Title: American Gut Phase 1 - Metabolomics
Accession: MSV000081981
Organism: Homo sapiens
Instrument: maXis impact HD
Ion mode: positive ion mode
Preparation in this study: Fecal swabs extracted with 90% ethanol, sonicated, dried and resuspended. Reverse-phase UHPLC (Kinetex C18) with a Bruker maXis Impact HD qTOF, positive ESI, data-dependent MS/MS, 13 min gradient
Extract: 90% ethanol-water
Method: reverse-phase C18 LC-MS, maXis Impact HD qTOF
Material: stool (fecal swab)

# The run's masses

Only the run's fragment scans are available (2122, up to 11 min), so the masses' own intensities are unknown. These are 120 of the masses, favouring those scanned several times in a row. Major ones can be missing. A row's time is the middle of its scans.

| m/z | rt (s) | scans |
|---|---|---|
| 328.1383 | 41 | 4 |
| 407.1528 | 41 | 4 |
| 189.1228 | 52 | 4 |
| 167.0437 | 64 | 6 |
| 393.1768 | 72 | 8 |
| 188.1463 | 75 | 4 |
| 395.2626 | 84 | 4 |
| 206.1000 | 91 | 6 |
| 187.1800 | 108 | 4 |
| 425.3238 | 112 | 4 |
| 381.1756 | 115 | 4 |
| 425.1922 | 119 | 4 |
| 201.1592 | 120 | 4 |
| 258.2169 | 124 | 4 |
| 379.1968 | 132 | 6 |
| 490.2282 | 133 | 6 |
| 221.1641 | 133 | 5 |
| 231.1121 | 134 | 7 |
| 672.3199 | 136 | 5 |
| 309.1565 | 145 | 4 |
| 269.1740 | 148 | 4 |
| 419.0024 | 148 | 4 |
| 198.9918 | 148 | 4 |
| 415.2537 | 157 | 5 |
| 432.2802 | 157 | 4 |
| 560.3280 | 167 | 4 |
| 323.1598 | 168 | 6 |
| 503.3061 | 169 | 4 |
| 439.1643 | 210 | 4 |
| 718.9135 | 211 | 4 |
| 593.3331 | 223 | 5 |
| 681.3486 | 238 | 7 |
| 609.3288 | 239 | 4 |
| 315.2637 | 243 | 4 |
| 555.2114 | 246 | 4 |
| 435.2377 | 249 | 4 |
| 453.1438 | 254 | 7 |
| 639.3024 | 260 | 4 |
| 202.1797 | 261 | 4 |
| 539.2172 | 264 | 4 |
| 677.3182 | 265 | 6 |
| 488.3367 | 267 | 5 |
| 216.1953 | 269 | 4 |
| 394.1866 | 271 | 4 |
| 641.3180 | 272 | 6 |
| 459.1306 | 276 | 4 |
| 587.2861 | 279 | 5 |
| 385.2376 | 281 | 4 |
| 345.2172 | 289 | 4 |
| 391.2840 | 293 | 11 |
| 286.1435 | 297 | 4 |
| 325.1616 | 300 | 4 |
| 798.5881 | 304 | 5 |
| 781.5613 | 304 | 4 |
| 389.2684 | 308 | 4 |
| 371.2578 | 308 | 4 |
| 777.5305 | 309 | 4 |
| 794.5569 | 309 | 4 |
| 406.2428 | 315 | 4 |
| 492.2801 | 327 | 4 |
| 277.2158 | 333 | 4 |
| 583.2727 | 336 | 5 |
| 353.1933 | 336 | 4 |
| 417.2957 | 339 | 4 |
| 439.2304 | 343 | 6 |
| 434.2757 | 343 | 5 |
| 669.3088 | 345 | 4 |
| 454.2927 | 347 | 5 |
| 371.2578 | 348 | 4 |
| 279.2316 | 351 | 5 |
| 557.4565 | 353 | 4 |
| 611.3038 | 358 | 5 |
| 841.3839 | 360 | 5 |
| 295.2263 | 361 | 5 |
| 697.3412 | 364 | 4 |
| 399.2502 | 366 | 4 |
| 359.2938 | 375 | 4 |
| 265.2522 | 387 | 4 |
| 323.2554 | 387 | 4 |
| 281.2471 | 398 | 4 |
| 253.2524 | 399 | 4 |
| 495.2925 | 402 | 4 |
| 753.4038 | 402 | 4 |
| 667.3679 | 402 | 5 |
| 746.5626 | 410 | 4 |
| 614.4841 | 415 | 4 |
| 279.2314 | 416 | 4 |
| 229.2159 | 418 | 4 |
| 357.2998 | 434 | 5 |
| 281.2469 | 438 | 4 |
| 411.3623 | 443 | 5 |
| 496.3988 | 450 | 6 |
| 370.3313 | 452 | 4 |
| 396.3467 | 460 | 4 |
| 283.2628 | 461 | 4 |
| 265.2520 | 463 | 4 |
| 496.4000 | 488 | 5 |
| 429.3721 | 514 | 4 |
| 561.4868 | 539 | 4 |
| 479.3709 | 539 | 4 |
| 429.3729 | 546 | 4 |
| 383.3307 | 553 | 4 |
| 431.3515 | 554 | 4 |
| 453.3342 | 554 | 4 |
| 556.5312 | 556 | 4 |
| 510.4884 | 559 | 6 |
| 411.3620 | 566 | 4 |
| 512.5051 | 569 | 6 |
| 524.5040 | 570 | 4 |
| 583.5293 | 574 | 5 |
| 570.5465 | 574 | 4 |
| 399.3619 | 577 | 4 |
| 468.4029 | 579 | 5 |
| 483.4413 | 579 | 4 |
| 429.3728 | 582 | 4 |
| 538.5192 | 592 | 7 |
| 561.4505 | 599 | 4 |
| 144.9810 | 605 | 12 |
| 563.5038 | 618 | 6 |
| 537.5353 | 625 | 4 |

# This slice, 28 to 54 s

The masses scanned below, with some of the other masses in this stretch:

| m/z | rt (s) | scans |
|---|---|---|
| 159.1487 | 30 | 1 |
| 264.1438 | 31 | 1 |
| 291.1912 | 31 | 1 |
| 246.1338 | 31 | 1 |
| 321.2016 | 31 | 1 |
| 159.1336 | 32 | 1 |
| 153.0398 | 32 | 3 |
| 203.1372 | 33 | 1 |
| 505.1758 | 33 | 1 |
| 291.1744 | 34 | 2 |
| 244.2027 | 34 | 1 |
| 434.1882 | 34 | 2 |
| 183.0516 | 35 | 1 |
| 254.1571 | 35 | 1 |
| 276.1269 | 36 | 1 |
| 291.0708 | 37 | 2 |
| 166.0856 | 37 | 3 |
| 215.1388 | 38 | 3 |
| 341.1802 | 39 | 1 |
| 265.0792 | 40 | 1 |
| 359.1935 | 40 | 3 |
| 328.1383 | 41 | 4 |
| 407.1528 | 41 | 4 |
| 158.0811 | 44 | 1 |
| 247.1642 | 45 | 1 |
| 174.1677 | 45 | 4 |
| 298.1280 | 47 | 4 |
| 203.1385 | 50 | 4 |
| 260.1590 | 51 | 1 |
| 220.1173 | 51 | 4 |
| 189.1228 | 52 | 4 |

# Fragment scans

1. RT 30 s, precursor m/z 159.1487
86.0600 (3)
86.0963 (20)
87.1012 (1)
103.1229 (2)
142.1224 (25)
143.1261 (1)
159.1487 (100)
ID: Composition C8H19N2O+; not identified further. Class: Carboxylic acids and derivatives.
Assigned peaks: 159.1487 = C8H19N2O+ precursor; 142.1224 = C8H16NO+ (NH3 lost); 103.1229 = C5H15N2+ (C3H4O lost); 86.0963 = C5H12N+ (C3H7NO lost); 86.0600 = C4H8NO+ (C4H11N lost)

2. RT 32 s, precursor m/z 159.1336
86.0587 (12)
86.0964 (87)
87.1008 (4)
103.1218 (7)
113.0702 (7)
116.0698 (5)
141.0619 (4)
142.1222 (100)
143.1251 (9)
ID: By mass alone: 103.1218 C5H15N2+, 86.0587 C4H8NO+. No formula scored well. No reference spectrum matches.

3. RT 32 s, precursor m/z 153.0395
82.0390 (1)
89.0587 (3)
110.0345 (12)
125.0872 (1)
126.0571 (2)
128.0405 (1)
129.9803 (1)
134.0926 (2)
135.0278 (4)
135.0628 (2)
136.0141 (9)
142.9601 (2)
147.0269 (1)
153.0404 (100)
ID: Likely formula C5H4N4O2 ([M+H]+, ion C5H5N4O2+).
Assigned peaks: 153.0404 = C5H5N4O2+ precursor; 110.0345 = C4H4N3O+ (HNCO lost); 82.0390 = C3H4N3+ (C2HNO2 lost)
Structure candidates for C5H4N4O2 [M+H]+, most likely first: Oxypurinol, O=c1nc2[nH][nH]cc-2c(=O)[nH]1, p=0.39; 2-amino-4-hydroxy-6-oxo-1H-pyrimidine-5-carbonitrile, N#Cc1c(O)nc(N)[nH]c1=O, p=0.08; not listed, p=0.53

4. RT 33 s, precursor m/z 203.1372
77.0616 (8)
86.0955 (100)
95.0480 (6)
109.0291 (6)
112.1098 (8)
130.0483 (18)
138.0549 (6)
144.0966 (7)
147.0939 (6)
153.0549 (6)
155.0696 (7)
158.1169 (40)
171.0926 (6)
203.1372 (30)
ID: Likely formula C9H18N2O3 ([M+H]+, ion C9H19N2O3+). This scan alone may not settle the call.
Assigned peaks: 203.1372 = C9H19N2O3+ precursor; 158.1169 = C8H16NO2+ (CH3NO lost); 130.0483 = C5H8NO3+ (C4H11N lost); 109.0291 = C6H5O2+; 95.0480 = C6H7O+; 86.0955 = C5H12N+ (C4H7NO3 lost)
Structure candidates for C9H18N2O3 [M+H]+, most likely first: Leu-ala, CC(C)CC(N)C(=O)NC(C)C(=O)O, p=0.18; H-ile-ala-oh, CCC(C)C(N)C(=O)NC(C)C(=O)O, p=0.05; not listed, p=0.77

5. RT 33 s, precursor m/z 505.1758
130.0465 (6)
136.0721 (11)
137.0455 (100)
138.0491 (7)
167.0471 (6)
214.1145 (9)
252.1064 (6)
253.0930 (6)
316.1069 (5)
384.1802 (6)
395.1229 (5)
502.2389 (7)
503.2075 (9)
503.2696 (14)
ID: Ion formula probably C20H25N8O8+. This scan alone may not settle the call.
Assigned peaks: 252.1064 = C9H18NO7+; 137.0455 = C5H5N4O+; 136.0721 = C3H10N3O3+
Structure candidates for C10H12N4O4 [2M+H]+, most likely first: Deoxyinosine, O=c1[nH]cnc2c1ncn2C1CC(O)C(CO)O1, p=0.21; not listed, p=0.79

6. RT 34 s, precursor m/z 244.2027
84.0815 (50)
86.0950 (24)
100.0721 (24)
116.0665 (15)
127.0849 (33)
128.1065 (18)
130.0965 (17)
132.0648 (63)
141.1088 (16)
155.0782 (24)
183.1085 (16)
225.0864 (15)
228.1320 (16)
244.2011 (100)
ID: By mass alone: 130.0965 C5H12N3O+, 84.0815 C5H10N+. No formula scored well. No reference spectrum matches.

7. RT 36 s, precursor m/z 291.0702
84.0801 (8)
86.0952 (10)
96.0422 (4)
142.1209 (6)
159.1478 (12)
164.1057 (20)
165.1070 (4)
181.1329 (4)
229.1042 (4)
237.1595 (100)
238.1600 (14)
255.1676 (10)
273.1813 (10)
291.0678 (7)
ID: By mass alone: 86.0952 C5H12N+, 84.0801 C5H10N+. No formula scored well. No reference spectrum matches.

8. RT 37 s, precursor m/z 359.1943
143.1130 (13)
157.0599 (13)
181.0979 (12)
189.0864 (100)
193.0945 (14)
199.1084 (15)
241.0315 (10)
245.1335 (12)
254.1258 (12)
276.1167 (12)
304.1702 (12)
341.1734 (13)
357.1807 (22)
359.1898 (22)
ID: By mass alone: 157.0599 C6H9N2O3+. No formula scored well. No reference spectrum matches.

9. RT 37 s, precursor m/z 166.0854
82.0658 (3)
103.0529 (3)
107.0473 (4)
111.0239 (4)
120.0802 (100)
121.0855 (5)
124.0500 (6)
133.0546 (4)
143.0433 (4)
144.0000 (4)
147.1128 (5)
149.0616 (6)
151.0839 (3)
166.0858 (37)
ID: Composition C9H12NO2+; not identified further.
Assigned peaks: 166.0858 = C9H12NO2+ precursor; 120.0802 = C8H10N+ (CH2O2 lost)

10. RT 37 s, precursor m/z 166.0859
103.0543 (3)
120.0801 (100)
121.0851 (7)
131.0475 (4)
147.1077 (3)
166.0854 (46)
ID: [M+H]+ of C9H11NO2, probably Phenylalanine, NC(Cc1ccccc1)C(=O)O. This scan alone may not settle the call.
Assigned peaks: 166.0854 = C9H12NO2+ precursor; 120.0801 = C8H10N+ phenylalanine immonium
Structure candidates for C9H11NO2 [M+H]+, most likely first: Phenylalanine, NC(Cc1ccccc1)C(=O)O, p=0.86; not listed, p=0.14

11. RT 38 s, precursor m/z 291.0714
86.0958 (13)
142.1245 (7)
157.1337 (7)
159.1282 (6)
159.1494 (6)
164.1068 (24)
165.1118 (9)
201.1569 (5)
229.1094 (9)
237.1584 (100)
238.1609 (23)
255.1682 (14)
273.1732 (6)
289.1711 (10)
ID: By mass alone: 86.0958 C5H12N+. No formula scored well. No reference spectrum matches.

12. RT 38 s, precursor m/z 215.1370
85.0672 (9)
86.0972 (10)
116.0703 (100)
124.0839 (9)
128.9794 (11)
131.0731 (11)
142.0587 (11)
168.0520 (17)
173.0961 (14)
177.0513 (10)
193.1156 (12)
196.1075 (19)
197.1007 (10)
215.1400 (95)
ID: Likely formula C10H18N2O3 ([M+H]+, ion C10H19N2O3+). Class: Carboxylic acids and derivatives. This scan alone may not settle the call.
Assigned peaks: 215.1400 = C10H19N2O3+ precursor; 131.0731 = C9H9N+•; 116.0703 = C5H10NO2+ (C5H9NO lost); 86.0972 = C5H12N+ (C5H7NO3 lost)

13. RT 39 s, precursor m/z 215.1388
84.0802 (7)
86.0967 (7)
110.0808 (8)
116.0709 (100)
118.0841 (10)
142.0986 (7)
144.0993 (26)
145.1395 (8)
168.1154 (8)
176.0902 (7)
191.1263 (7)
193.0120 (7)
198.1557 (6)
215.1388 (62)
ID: Ion formula probably C10H19N2O3+. Class: Carboxylic acids and derivatives.
Assigned peaks: 215.1388 = C10H19N2O3+ precursor; 116.0709 = C5H10NO2+ (C5H9NO lost); 86.0967 = C5H12N+ (C5H7NO3 lost); 84.0802 = C5H10N+ (C5H9NO3 lost)

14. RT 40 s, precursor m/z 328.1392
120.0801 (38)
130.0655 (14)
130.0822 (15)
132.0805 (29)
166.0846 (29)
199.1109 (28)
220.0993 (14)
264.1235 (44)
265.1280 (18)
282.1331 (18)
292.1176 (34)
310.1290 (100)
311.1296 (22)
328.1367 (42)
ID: Ion formula probably C15H22NO7+.
Assigned peaks: 328.1367 = C15H22NO7+ precursor; 310.1290 = C15H20NO6+ (H2O lost); 292.1176 = C15H18NO5+ (2 H2O lost); 282.1331 = C14H20NO5+ (CH2O2 lost); 264.1235 = C14H18NO4+ (CH2O2 + H2O lost); 199.1109 = C14H15O+; 166.0846 = C9H12NO2+ (C6H10O5 lost); 132.0805 = C9H10N+ (C6H12O7 lost); 130.0655 = C9H8N+ (C6H14O7 lost); 120.0801 = C8H10N+
Structure candidates for C15H21NO7 [M+H]+, most likely first: O=CC(NC(Cc1ccccc1)C(=O)O)C(O)C(O)C(O)CO, p=0.15; NC(Cc1ccccc1)C(=O)OC(C=O)C(O)C(O)C(O)CO, p=0.04; not listed, p=0.81

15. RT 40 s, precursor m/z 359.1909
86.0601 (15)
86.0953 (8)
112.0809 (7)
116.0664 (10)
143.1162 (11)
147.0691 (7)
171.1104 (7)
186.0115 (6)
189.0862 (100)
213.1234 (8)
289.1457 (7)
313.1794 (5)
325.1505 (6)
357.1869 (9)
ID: By mass alone: 86.0953 C5H12N+, 86.0601 C4H8NO+. No formula scored well. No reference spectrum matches.

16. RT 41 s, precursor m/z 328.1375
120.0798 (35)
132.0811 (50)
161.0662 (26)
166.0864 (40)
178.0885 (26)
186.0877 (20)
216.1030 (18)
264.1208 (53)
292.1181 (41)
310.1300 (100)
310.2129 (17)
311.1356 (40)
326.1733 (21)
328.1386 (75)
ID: Likely formula C15H21NO7 ([M+H]+, ion C15H22NO7+).

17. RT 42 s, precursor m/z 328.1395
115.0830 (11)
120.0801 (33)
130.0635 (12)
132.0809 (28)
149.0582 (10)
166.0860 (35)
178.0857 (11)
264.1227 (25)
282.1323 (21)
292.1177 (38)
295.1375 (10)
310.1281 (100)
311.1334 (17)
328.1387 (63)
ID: Ion formula probably C15H22NO7+.
Assigned peaks: 328.1387 = C15H22NO7+ precursor; 310.1281 = C15H20NO6+ (H2O lost); 292.1177 = C15H18NO5+ (2 H2O lost); 282.1323 = C14H20NO5+ (CH2O2 lost); 264.1227 = C14H18NO4+ (CH2O2 + H2O lost); 178.0857 = C10H12NO2+ (C5H10O5 lost); 166.0860 = C9H12NO2+ (C6H10O5 lost); 149.0582 = C9H9O2+ (C6H13NO5 lost); 132.0809 = C9H10N+ (C6H12O7 lost); 120.0801 = C8H10N+

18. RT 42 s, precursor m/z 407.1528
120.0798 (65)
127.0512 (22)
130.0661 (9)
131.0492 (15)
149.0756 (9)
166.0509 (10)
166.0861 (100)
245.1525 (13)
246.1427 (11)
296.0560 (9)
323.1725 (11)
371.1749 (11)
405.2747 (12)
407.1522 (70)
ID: Losses from the precursor: HCl to 371.1749. By mass alone: 120.0798 C8H10N+. No formula scored well. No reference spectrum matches.

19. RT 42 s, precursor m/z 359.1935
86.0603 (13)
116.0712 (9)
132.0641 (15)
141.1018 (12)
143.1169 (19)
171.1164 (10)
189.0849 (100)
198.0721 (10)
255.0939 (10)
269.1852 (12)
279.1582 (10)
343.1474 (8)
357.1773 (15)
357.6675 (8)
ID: By mass alone: 171.1164 C13H15+, 132.0641 C5H10NO3+, 116.0712 C5H10NO2+, 86.0603 C4H8NO+. No formula scored well. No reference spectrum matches.

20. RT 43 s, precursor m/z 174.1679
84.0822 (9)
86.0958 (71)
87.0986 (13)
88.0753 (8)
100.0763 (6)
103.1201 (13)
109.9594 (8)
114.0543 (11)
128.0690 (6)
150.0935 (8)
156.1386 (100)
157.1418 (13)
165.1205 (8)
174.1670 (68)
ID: No formula scored well. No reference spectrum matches.

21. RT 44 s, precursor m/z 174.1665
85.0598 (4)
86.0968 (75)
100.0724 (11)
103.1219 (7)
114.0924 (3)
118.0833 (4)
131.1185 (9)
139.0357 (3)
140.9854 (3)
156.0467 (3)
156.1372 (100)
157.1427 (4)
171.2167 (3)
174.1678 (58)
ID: No formula scored well. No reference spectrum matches.

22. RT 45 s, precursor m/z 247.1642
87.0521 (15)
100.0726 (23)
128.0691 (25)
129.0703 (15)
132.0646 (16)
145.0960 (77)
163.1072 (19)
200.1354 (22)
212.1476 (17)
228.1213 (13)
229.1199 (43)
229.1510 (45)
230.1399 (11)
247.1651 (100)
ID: Ion formula probably C11H23N2O4+.

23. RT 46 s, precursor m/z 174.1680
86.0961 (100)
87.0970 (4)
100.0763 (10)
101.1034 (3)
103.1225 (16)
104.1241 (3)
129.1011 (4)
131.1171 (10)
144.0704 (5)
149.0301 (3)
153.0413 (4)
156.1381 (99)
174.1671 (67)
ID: No formula scored well. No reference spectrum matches.

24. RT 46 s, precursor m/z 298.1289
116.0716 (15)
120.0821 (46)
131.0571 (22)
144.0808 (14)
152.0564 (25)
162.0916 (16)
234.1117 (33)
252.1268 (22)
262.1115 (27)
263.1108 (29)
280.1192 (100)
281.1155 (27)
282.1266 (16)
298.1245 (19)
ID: Composition C14H20NO6+; not identified further. This scan alone may not settle the call.

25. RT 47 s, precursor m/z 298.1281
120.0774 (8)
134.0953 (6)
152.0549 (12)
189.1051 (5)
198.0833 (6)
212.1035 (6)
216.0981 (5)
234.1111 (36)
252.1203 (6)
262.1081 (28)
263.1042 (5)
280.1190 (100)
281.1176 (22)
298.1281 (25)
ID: Likely formula C14H19NO6 ([M+H]+, ion C14H20NO6+).
Assigned peaks: 298.1281 = C14H20NO6+ precursor; 280.1190 = C14H18NO5+ (H2O lost); 262.1081 = C14H16NO4+ (2 H2O lost); 234.1111 = C13H16NO3+ (CH2O2 + H2O lost); 152.0549 = C4H10NO5+ (C10H10O lost); 134.0953 = C9H12N+ (C5H8O6 lost)

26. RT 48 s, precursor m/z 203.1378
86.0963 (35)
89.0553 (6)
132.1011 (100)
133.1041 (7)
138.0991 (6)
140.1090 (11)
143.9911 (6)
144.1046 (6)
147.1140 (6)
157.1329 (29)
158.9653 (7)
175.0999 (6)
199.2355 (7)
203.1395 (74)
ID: Likely formula C9H18N2O3 ([M+H]+, ion C9H19N2O3+).
Assigned peaks: 203.1395 = C9H19N2O3+ precursor; 157.1329 = C8H17N2O+ (CH2O2 lost); 132.1011 = C6H14NO2+ (C3H5NO lost); 86.0963 = C5H12N+ (C4H7NO3 lost)
Structure candidates for C9H18N2O3 [M+H]+, most likely first: Ala-Leu, CC(C)CC(NC(=O)C(C)N)C(=O)O, p=0.35; Ala-Ile, CCC(C)C(NC(=O)C(C)N)C(=O)O, p=0.24; H-Beta-Ala-Leu-OH, CC(C)CC(NC(=O)CCN)C(=O)O, p=0.06; 2-(3-aminopropanoylamino)-3-methylpentanoic acid, CCC(C)C(NC(=O)CCN)C(=O)O, p=0.03; not listed, p=0.32

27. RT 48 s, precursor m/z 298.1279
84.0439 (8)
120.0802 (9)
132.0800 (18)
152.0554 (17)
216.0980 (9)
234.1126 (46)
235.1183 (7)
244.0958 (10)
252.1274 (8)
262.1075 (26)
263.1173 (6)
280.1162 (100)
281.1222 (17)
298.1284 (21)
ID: Likely formula C14H19NO6 ([M+H]+, ion C14H20NO6+).
Assigned peaks: 298.1284 = C14H20NO6+ precursor; 280.1162 = C14H18NO5+ (H2O lost); 262.1075 = C14H16NO4+ (2 H2O lost); 244.0958 = C14H14NO3+ (3 H2O lost); 234.1126 = C13H16NO3+ (CH2O2 + H2O lost); 152.0554 = C4H10NO5+ (C10H10O lost); 132.0800 = C9H10N+ (C5H10O6 lost); 120.0802 = C8H10N+ (C6H10O6 lost); 84.0439 = C4H6NO+
Structure candidates for C14H19NO6 [M+H]+, most likely first: O=C(O)C(Cc1ccccc1)NCC1(O)OCC(O)C1O, p=0.22; O=C(O)C(Cc1ccccc1)NCC(=O)C(O)C(O)CO, p=0.10; not listed, p=0.68

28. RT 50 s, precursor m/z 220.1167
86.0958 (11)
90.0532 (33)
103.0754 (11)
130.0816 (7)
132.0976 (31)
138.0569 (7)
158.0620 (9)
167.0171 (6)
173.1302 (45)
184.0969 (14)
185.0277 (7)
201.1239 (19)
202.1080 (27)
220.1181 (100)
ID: Composition C9H18NO5+; not identified further.

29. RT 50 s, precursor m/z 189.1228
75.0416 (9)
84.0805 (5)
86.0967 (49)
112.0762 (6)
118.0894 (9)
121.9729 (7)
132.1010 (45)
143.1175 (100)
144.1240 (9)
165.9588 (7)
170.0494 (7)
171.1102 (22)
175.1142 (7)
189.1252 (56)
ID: Losses from the precursor: CH2O2 to 143.1175. Tentative formulas, best first: C8H17N2O3+ 0.92. The first would be C8H16N2O3 as [M+H]+. If C8H17N2O3+: assigned ions: 143.1175 C7H15N2O+, 132.1010 C6H14NO2+, 112.0762 C6H10NO+, 86.0967 C5H12N+, 84.0805 C5H10N+. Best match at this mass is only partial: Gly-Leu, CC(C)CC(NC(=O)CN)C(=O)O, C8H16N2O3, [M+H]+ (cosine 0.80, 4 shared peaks).

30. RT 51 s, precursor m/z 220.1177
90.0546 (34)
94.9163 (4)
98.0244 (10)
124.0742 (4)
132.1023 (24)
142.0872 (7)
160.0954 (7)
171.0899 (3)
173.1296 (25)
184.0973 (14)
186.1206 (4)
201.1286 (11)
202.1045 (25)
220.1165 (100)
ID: Likely formula C9H17NO5 ([M+H]+, ion C9H18NO5+).
Assigned peaks: 220.1165 = C9H18NO5+ precursor; 184.0973 = C9H14NO3+ (2 H2O lost); 160.0954 = C7H14NO3+ (C2H4O2 lost); 132.1023 = C6H14NO2+ (C3H4O3 lost); 124.0742 = C7H10NO+; 98.0244 = C4H4NO2+; 90.0546 = C3H8NO2+ (C6H10O3 lost)
Structure candidates for C9H17NO5 [M+H]+, most likely first: pantothenic acid, CC(C)(CO)C(O)C(=O)NCCC(=O)O, p=0.41; 3-[(2,4-dihydroxy-4-methylpentanoyl)amino]propanoic acid, CC(C)(O)CC(O)C(=O)NCCC(=O)O, p=0.04; not listed, p=0.55

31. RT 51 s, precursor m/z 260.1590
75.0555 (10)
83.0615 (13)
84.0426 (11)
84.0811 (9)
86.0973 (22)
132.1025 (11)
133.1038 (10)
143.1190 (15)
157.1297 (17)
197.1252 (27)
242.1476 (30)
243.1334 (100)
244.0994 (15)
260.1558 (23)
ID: Composition C11H22N3O4+; not identified further.
Assigned peaks: 243.1334 = C11H19N2O4+ (NH3 lost); 242.1476 = C11H20N3O3+ (H2O lost); 132.1025 = C6H14NO2+ (C5H8N2O2 lost); 86.0973 = C5H12N+ (C6H10N2O4 lost); 84.0811 = C5H10N+ (C6H12N2O4 lost); 75.0555 = C2H7N2O+ (C9H15NO3 lost)

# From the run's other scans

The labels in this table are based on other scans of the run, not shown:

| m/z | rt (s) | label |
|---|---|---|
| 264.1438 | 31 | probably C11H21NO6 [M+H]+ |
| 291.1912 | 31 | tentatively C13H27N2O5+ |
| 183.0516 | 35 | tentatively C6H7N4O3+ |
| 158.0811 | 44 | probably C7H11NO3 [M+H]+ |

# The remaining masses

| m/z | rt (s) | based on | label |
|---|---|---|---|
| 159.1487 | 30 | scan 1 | C8H19N2O+ |
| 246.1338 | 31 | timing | probably [M+H-H2O]+ of the molecule that gives 264.1438 (C11H21NO6) |
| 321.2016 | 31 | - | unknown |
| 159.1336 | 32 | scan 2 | unknown |
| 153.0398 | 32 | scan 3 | probably C5H4N4O2 [M+H]+ |
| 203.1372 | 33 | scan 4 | probably C9H18N2O3 [M+H]+ |
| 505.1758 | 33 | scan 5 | tentatively C20H25N8O8+ |
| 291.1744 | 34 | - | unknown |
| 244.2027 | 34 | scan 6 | unknown |
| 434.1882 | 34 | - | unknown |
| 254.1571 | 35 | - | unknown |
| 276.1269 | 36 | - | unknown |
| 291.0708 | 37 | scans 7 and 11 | unknown |
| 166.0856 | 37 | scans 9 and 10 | likely Phenylalanine, C9H11NO2 [M+H]+ |
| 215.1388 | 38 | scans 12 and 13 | probably C10H18N2O3 [M+H]+ |
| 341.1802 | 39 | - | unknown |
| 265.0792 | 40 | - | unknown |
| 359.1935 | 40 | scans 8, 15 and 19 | unknown |
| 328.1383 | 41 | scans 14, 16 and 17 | probably C15H21NO7 [M+H]+ |
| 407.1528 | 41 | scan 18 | unknown |
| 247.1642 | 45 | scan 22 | tentatively C11H23N2O4+ |
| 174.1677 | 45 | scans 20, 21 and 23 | unknown |
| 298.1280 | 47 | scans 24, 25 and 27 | probably C14H19NO6 [M+H]+ |
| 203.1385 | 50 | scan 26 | probably C9H18N2O3 [M+H]+ |
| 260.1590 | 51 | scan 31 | C11H22N3O4+ |
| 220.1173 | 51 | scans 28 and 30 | probably C9H17NO5 [M+H]+ |
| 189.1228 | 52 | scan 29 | unknown |

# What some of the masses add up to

- At 31 s, 2 masses probably come from one molecule, C11H21NO6: 264.1438 [M+H]+ and 246.1338 [M+H-H2O]+.